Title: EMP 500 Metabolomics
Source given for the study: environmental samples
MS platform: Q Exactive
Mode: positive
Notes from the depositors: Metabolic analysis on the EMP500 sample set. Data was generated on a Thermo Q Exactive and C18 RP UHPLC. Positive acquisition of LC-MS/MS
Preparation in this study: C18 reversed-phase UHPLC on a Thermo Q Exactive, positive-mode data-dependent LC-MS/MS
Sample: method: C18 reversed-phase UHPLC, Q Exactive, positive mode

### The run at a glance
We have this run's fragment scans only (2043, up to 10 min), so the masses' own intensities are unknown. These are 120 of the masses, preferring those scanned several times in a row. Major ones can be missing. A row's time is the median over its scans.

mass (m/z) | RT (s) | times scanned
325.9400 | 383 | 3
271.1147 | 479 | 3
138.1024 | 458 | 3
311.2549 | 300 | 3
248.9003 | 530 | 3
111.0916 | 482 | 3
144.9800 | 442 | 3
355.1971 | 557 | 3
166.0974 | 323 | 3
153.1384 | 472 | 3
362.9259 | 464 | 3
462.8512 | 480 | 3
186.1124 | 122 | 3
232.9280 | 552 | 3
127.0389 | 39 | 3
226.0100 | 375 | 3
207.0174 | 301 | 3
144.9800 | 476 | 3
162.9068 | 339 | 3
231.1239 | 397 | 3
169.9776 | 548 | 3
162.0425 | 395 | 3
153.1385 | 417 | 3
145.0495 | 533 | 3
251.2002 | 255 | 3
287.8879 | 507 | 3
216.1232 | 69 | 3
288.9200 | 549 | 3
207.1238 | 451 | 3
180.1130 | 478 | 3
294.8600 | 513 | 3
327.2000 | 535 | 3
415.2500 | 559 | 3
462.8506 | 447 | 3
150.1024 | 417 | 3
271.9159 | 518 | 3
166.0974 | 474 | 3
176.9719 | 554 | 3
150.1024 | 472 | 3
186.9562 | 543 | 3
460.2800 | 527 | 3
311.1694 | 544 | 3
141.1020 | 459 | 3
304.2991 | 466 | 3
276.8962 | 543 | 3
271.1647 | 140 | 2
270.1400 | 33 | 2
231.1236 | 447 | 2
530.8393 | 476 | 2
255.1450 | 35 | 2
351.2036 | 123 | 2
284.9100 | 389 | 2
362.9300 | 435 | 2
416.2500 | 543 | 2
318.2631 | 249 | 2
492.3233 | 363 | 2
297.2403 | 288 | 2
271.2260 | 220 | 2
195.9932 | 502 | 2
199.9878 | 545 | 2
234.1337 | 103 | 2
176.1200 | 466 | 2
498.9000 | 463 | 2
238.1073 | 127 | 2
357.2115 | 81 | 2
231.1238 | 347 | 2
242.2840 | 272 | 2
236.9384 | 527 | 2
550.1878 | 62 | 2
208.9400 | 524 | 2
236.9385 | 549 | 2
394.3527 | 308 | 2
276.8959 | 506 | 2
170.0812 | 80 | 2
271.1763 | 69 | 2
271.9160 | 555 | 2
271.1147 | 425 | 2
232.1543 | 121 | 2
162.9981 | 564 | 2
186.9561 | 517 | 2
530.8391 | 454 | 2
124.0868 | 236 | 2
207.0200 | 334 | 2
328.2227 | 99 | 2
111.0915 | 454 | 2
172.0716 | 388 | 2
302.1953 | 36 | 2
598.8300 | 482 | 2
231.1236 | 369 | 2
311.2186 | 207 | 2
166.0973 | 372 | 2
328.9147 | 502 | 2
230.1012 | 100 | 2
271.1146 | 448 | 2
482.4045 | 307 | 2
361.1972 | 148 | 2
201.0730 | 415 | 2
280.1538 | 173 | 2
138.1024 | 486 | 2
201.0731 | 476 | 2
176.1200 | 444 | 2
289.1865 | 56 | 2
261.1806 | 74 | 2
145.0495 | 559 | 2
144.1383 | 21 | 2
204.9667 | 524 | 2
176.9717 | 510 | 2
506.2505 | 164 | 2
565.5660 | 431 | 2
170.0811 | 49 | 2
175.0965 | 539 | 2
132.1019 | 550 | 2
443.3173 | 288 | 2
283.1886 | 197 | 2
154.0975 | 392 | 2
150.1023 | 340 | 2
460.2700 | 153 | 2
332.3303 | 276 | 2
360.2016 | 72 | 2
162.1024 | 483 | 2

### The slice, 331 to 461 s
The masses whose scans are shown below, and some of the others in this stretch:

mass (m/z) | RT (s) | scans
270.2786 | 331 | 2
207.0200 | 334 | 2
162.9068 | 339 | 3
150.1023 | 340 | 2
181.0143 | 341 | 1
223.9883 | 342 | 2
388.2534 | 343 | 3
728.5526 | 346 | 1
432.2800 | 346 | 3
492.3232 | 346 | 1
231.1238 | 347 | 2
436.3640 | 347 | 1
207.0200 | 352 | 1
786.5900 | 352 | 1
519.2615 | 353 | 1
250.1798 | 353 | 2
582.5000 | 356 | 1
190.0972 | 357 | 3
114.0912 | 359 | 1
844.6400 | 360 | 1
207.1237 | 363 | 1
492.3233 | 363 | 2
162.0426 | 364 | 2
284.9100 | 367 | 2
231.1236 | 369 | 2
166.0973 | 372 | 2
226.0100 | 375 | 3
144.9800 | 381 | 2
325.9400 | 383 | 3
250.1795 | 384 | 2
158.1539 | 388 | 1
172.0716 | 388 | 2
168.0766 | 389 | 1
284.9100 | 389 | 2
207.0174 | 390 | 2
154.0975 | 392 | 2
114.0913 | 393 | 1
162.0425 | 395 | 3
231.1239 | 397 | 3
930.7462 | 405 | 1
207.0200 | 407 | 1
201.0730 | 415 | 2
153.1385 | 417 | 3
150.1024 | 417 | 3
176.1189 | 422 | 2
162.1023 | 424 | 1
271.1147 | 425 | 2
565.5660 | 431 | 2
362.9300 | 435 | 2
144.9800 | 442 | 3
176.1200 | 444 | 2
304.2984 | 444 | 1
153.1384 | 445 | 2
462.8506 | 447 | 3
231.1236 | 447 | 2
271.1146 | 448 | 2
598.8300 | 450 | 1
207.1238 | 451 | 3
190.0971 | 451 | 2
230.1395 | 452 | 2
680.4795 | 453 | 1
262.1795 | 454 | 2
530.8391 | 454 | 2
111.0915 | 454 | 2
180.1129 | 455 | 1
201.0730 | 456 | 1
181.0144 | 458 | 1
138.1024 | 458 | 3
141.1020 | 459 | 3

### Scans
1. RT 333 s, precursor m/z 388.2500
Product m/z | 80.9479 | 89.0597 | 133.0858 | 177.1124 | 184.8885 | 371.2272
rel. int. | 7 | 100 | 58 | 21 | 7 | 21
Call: Ranked ion formulas (unconfirmed): C20H38NO4S+ 0.65. Small ions: 89.0597 C4H9O2+.

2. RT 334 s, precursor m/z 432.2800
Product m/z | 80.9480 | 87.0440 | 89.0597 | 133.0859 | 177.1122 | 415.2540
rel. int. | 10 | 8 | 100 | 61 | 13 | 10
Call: Likely Nonaethylene glycol, OCCOCCOCCOCCOCCOCCOCCOCCOCCO (C18H38O10, [M+NH4]+). Class: Organooxygen compounds.
Fragment ions:
- 87.0440: C4H7O2+
- 89.0597: C4H9O2+ (*CCOCCO)
- 133.0859: C6H13O3+ (*CCOCCOCCO)
- 177.1122: C8H17O4+ (*CCOCCOCCOCCO)
- 415.2540: C18H39O10+ (NH3 lost)
Candidates for C18H38O10 [M+NH4]+, with the chance of each:
- Nonaethylene glycol, OCCOCCOCCOCCOCCOCCOCCOCCOCCO, p=0.86
- none of these, p=0.14

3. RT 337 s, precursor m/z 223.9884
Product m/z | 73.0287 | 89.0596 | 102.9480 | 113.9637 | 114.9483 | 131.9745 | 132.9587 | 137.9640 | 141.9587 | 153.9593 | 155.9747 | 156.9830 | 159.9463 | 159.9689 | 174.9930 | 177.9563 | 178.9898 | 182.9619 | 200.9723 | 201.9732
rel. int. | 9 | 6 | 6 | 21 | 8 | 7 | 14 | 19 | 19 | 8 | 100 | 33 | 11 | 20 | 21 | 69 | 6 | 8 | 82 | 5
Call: Reads as inorganic or metal-containing ion.

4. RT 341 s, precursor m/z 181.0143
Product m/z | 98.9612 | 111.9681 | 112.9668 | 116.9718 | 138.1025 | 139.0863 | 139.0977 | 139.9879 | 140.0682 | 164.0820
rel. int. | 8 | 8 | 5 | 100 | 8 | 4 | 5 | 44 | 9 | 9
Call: Likely nickel adduct ion: NiC6H9N3+.

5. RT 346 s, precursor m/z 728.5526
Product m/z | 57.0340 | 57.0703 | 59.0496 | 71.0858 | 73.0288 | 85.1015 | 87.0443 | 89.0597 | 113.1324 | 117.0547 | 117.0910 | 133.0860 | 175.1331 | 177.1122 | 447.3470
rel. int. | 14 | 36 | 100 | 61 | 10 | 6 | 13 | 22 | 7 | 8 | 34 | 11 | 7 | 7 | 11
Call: Ranked ion formulas (unconfirmed): C37H78NO12+ 0.18. Small ions: 133.0860 C6H13O3+, 117.0910 C6H13O2+, 117.0547 C5H9O3+, 113.1324 C8H17+, 89.0597 C4H9O2+, 87.0443 C4H7O2+, 85.1015 C6H13+, 73.0288 C3H5O2+, 71.0858 C5H11+, 59.0496 C3H7O+, 57.0703 C4H9+, 57.0340 C3H5O+.

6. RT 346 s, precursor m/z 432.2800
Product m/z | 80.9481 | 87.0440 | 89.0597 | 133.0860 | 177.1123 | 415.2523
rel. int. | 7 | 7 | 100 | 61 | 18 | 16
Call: Likely Nonaethylene glycol, OCCOCCOCCOCCOCCOCCOCCOCCOCCO (C18H38O10, [M+NH4]+). Class: Organooxygen compounds.
Fragment ions:
- 87.0440: C4H7O2+
- 89.0597: C4H9O2+ (*CCOCCO)
- 133.0860: C6H13O3+ (*CCOCCOCCO)
- 177.1123: C8H17O4+ (*CCOCCOCCOCCO)
- 415.2523: C18H39O10+ (NH3 lost)
Candidates for C18H38O10 [M+NH4]+, with the chance of each:
- Nonaethylene glycol, OCCOCCOCCOCCOCCOCCOCCOCCOCCO, p=0.87
- none of these, p=0.13

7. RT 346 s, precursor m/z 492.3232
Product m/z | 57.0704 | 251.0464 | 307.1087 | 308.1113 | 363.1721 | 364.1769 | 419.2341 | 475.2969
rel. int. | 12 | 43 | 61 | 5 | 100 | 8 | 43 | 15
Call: Tentatively bis(2,4-ditert-butylphenyl) hydrogen phosphate, CC(C)(C)c1ccc(OP(=O)(O)Oc2ccc(C(C)(C)C)cc2C(C)(C)C)c(C(C)(C)C)c1 (C28H43O4P, [M+NH4]+). Class: Organic phosphoric acids and derivatives.
Fragment ions:
- 57.0704: C4H9+
- 251.0464: C12H12O4P+
- 307.1087: C16H20O4P+ (C12H27N lost)
- 363.1721: C20H28O4P+ (C8H19N lost)
- 419.2341: C24H36O4P+ (C4H11N lost)
- 475.2969: C28H44O4P+ (NH3 lost)
Candidates for C28H43O4P [M+NH4]+, with the chance of each:
- bis(2,4-ditert-butylphenyl) hydrogen phosphate, CC(C)(C)c1ccc(OP(=O)(O)Oc2ccc(C(C)(C)C)cc2C(C)(C)C)c(C(C)(C)C)c1, p=0.64
- bis(2,6-ditert-butylphenyl) hydrogen phosphate, CC(C)(C)c1cccc(C(C)(C)C)c1OP(=O)(O)Oc1c(C(C)(C)C)cccc1C(C)(C)C, p=0.04
- bis(3,5-ditert-butylphenyl) hydrogen phosphate, CC(C)(C)c1cc(OP(=O)(O)Oc2cc(C(C)(C)C)cc(C(C)(C)C)c2)cc(C(C)(C)C)c1, p=0.03
- none of these, p=0.29

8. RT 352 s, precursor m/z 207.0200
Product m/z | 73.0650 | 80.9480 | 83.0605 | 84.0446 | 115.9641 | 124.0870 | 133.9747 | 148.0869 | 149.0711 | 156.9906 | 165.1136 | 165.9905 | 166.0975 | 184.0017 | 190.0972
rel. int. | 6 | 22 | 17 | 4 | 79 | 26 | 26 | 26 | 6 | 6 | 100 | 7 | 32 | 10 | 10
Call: Not annotated.

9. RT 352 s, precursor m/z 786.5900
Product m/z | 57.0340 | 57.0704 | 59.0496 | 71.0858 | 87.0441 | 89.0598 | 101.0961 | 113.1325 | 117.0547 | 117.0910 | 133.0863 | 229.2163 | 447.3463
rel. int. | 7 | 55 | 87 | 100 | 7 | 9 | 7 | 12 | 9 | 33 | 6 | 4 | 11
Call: Small ions: 133.0863 C6H13O3+, 117.0910 C6H13O2+, 117.0547 C5H9O3+, 113.1325 C8H17+, 101.0961 C6H13O+, 89.0598 C4H9O2+, 87.0441 C4H7O2+, 71.0858 C5H11+, 59.0496 C3H7O+, 57.0704 C4H9+, 57.0340 C3H5O+.

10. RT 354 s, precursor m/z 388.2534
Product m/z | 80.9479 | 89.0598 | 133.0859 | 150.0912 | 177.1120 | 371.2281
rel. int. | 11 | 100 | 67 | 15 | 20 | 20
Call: Likely Octaethylene glycol, OCCOCCOCCOCCOCCOCCOCCOCCO (C16H34O9, [M+NH4]+).
Fragment ions:
- 89.0598: C4H9O2+ (*CCOCCO)
- 133.0859: C6H13O3+ (*CCOCCOCCO)
- 150.0912: C9H12NO+
- 177.1120: C8H17O4+ (*CCOCCOCCOCCO)
- 371.2281: C16H35O9+ (NH3 lost)
Candidates for C16H34O9 [M+NH4]+, with the chance of each:
- Octaethylene glycol, OCCOCCOCCOCCOCCOCCOCCOCCO, p=0.89
- none of these, p=0.11

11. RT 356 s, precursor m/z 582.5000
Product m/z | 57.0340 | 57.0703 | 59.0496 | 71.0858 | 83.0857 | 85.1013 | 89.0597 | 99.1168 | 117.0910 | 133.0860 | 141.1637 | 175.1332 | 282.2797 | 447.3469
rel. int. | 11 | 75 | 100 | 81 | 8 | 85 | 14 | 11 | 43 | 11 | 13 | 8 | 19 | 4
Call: Small ions: 141.1637 C10H21+, 133.0860 C6H13O3+, 117.0910 C6H13O2+, 99.1168 C7H15+, 89.0597 C4H9O2+, 85.1013 C6H13+, 83.0857 C6H11+, 71.0858 C5H11+, 59.0496 C3H7O+, 57.0703 C4H9+, 57.0340 C3H5O+.

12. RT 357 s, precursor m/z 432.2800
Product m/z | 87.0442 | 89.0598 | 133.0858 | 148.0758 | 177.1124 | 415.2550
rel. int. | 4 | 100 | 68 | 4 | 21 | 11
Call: Likely Nonaethylene glycol, OCCOCCOCCOCCOCCOCCOCCOCCOCCO (C18H38O10, [M+NH4]+). Class: Organooxygen compounds.
Fragment ions:
- 87.0442: C4H7O2+
- 89.0598: C4H9O2+ (*CCOCCO)
- 133.0858: C6H13O3+ (*CCOCCOCCO)
- 177.1124: C8H17O4+ (*CCOCCOCCOCCO)
- 415.2550: C18H39O10+ (NH3 lost)
Candidates for C18H38O10 [M+NH4]+, with the chance of each:
- Nonaethylene glycol, OCCOCCOCCOCCOCCOCCOCCOCCOCCO, p=0.88
- none of these, p=0.12

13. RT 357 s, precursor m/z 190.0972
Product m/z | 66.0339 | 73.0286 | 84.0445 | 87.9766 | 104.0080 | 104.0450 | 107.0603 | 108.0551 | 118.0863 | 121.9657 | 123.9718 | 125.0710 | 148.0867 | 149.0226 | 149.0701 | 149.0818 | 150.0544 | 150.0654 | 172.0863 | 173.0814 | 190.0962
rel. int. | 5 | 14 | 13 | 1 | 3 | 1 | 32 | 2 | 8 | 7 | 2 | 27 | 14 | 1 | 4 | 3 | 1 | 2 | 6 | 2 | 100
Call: Ion C10H12N3O+, likely [M+H]+ of C10H11N3O; structure open.
Fragment ions:
- 66.0339: C4H4N+ (C6H8N2O lost)
- 84.0445: C4H6NO+ (C6H6N2 lost)
- 107.0603: C6H7N2+ (C4H5NO lost)
- 108.0551: C5H6N3+ (C5H6O lost)
- 125.0710: C6H9N2O+ (C4H3N lost)
- 148.0867: C8H10N3+ (C2H2O lost)
- 149.0701: C8H9N2O+ (C2H3N lost)
- 150.0654: C7H8N3O+ (C3H4 lost)
- 172.0863: C10H10N3+ (H2O lost)
- 190.0962: C10H12N3O+ (precursor)
Candidates for C10H11N3O [M+H]+, with the chance of each:
- Cc1cc(C)n2c(=O)cc(C)nc2n1 (in silico), p=0.12
- none of these, p=0.88

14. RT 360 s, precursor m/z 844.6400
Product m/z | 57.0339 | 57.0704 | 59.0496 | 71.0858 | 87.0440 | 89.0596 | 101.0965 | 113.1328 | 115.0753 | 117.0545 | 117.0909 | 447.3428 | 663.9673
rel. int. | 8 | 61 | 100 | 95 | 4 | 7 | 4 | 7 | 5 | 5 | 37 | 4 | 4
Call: Small ions: 113.1328 C8H17+, 89.0596 C4H9O2+, 71.0858 C5H11+, 59.0496 C3H7O+, 57.0704 C4H9+, 57.0339 C3H5O+.

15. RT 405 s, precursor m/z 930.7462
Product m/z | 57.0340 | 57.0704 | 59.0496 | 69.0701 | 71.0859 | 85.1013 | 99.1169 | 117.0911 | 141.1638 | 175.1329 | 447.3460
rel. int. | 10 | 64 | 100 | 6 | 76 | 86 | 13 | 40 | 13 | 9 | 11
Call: Small ions: 141.1638 C10H21+, 117.0911 C6H13O2+, 99.1169 C7H15+, 85.1013 C6H13+, 71.0859 C5H11+, 69.0701 C5H9+, 59.0496 C3H7O+, 57.0704 C4H9+, 57.0340 C3H5O+.

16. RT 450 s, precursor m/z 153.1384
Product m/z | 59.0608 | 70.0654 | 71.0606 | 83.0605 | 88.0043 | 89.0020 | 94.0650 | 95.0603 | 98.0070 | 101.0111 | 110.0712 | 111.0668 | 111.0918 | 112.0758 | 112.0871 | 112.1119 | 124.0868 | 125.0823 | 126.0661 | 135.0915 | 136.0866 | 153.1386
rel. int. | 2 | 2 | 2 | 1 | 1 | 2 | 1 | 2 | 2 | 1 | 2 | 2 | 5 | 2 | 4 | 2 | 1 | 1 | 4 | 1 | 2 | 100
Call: Best ion formula, uncertain: C9H17N2+.

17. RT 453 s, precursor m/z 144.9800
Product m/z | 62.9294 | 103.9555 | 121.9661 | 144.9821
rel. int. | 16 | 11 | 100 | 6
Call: Reads as inorganic or metal-containing ion. This scan alone may not settle the call.

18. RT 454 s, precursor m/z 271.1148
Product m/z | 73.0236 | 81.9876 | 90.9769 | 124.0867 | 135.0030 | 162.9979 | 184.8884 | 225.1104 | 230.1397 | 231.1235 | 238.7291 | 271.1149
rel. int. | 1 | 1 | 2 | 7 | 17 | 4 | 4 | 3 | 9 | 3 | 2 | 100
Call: Reads as inorganic or metal-containing ion. This scan alone may not settle the call.

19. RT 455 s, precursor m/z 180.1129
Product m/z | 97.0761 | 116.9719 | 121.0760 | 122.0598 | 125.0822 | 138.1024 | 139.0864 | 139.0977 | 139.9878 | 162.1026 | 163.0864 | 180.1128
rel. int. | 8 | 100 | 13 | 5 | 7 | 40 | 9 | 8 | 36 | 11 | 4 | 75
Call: Ion C9H14N3O+, likely [M+H]+ of C9H13N3O; structure open.

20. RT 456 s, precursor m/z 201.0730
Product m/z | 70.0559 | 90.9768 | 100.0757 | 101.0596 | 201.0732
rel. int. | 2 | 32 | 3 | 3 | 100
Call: Best ion formula, uncertain: C7H14NaO5+. This scan alone may not settle the call.

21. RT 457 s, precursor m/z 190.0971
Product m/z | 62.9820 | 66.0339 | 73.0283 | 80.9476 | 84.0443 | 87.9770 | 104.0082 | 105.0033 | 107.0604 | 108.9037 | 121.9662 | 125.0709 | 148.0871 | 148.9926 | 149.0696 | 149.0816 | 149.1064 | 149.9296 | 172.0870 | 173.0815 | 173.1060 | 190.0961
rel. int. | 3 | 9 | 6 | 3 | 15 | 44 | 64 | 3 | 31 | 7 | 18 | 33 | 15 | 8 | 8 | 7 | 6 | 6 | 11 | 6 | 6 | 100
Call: Best ion formula, uncertain: C10H12N3O+.

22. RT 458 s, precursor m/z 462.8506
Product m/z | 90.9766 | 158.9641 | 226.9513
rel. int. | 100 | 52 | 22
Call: Likely salt cluster ion: C4H8O10Cl2Na6K+.

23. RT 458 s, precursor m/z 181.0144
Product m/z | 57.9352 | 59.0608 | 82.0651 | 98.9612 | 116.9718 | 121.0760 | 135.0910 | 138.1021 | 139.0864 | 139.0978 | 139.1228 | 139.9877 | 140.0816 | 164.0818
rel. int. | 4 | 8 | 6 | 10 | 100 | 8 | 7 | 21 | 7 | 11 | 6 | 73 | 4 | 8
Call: Likely nickel adduct ion: NiC6H9N3+.

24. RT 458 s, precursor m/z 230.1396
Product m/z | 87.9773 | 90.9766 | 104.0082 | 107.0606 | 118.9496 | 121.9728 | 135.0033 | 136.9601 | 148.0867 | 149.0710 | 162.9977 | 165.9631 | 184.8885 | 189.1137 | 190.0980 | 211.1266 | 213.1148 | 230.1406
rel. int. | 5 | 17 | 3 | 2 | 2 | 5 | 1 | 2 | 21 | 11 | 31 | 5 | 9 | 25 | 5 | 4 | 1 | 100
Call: Best ion formula, uncertain: C12H16N5+. This scan alone may not settle the call.

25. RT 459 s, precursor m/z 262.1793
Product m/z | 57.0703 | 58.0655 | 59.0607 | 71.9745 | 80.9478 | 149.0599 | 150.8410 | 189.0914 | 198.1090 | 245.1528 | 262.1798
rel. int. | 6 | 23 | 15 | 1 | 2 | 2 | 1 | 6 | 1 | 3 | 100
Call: The ion is C16H24NO2+. This scan alone may not settle the call.
Fragment ions:
- 57.0703: C4H9+
- 58.0655: C3H8N+
- 149.0599: C9H9O2+ (C7H15N lost)
- 189.0914: C12H13O2+ (C4H11N lost)
- 245.1528: C16H21O2+ (NH3 lost)
- 262.1798: C16H24NO2+ (precursor)

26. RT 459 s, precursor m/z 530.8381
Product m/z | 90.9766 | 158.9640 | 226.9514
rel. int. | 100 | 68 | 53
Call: Likely salt cluster ion: C5H9O12Cl2Na7K+.

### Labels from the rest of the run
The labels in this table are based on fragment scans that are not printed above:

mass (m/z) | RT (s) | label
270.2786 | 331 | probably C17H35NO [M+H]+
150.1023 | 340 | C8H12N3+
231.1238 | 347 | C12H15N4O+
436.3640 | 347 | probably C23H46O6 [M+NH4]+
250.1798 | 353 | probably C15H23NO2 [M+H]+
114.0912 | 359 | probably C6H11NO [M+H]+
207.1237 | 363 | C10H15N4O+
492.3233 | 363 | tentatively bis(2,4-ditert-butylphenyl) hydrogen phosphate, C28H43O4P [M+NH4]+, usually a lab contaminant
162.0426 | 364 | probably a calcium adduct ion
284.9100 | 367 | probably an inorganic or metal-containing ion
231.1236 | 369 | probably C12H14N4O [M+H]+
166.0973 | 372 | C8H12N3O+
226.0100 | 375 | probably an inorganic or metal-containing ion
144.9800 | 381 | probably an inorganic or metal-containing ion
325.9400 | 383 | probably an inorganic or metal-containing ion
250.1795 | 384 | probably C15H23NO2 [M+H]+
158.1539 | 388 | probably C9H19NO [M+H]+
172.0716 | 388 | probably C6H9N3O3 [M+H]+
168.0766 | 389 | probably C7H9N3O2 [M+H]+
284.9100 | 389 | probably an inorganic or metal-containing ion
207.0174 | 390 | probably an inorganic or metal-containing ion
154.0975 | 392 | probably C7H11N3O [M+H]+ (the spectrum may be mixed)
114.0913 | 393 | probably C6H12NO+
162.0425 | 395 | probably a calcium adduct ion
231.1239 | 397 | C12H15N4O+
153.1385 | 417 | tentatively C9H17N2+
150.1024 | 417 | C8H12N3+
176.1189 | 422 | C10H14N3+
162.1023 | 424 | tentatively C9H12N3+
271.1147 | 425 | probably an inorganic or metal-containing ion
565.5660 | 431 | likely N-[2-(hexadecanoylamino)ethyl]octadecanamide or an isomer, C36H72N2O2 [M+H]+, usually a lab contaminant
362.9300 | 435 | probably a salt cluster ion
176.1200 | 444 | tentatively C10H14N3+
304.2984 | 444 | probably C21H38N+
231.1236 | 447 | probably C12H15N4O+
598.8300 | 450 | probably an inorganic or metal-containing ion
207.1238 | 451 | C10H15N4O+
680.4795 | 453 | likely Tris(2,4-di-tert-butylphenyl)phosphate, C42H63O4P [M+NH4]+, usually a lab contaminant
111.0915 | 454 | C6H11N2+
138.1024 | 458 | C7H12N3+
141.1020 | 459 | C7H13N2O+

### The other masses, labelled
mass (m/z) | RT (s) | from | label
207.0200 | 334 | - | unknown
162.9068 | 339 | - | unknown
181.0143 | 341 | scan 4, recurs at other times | probably a nickel adduct ion (perhaps background, or a peak's tail)
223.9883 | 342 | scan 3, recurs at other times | probably an inorganic or metal-containing ion (perhaps background, or a peak's tail)
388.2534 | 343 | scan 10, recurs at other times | likely Octaethylene glycol, C16H34O9 [M+NH4]+, usually a lab contaminant (perhaps background, or a peak's tail)
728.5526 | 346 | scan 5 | unknown
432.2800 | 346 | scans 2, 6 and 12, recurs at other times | likely Nonaethylene glycol, C18H38O10 [M+NH4]+, usually a lab contaminant (perhaps background, or a peak's tail)
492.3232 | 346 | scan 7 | tentatively bis(2,4-ditert-butylphenyl) hydrogen phosphate, C28H43O4P [M+NH4]+, usually a lab contaminant
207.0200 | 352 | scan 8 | unknown
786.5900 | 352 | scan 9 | unknown
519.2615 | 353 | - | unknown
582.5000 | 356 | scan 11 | unknown
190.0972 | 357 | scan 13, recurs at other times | probably C10H11N3O [M+H]+ (perhaps background, or a peak's tail)
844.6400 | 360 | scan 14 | unknown
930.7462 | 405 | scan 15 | unknown
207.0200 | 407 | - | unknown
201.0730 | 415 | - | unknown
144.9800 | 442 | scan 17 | probably an inorganic or metal-containing ion
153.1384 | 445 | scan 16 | tentatively C9H17N2+
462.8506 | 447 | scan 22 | probably a salt cluster ion
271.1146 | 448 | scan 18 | probably an inorganic or metal-containing ion
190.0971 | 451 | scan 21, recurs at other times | tentatively C10H12N3O+ (perhaps background, or a peak's tail)
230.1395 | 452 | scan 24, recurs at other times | tentatively C12H16N5+ (perhaps background, or a peak's tail)
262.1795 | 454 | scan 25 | probably C16H24NO2+
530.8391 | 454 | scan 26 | probably a salt cluster ion
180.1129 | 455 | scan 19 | probably C9H13N3O [M+H]+
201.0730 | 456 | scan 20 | tentatively C7H14NaO5+
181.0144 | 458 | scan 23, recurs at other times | probably a nickel adduct ion (perhaps background, or a peak's tail)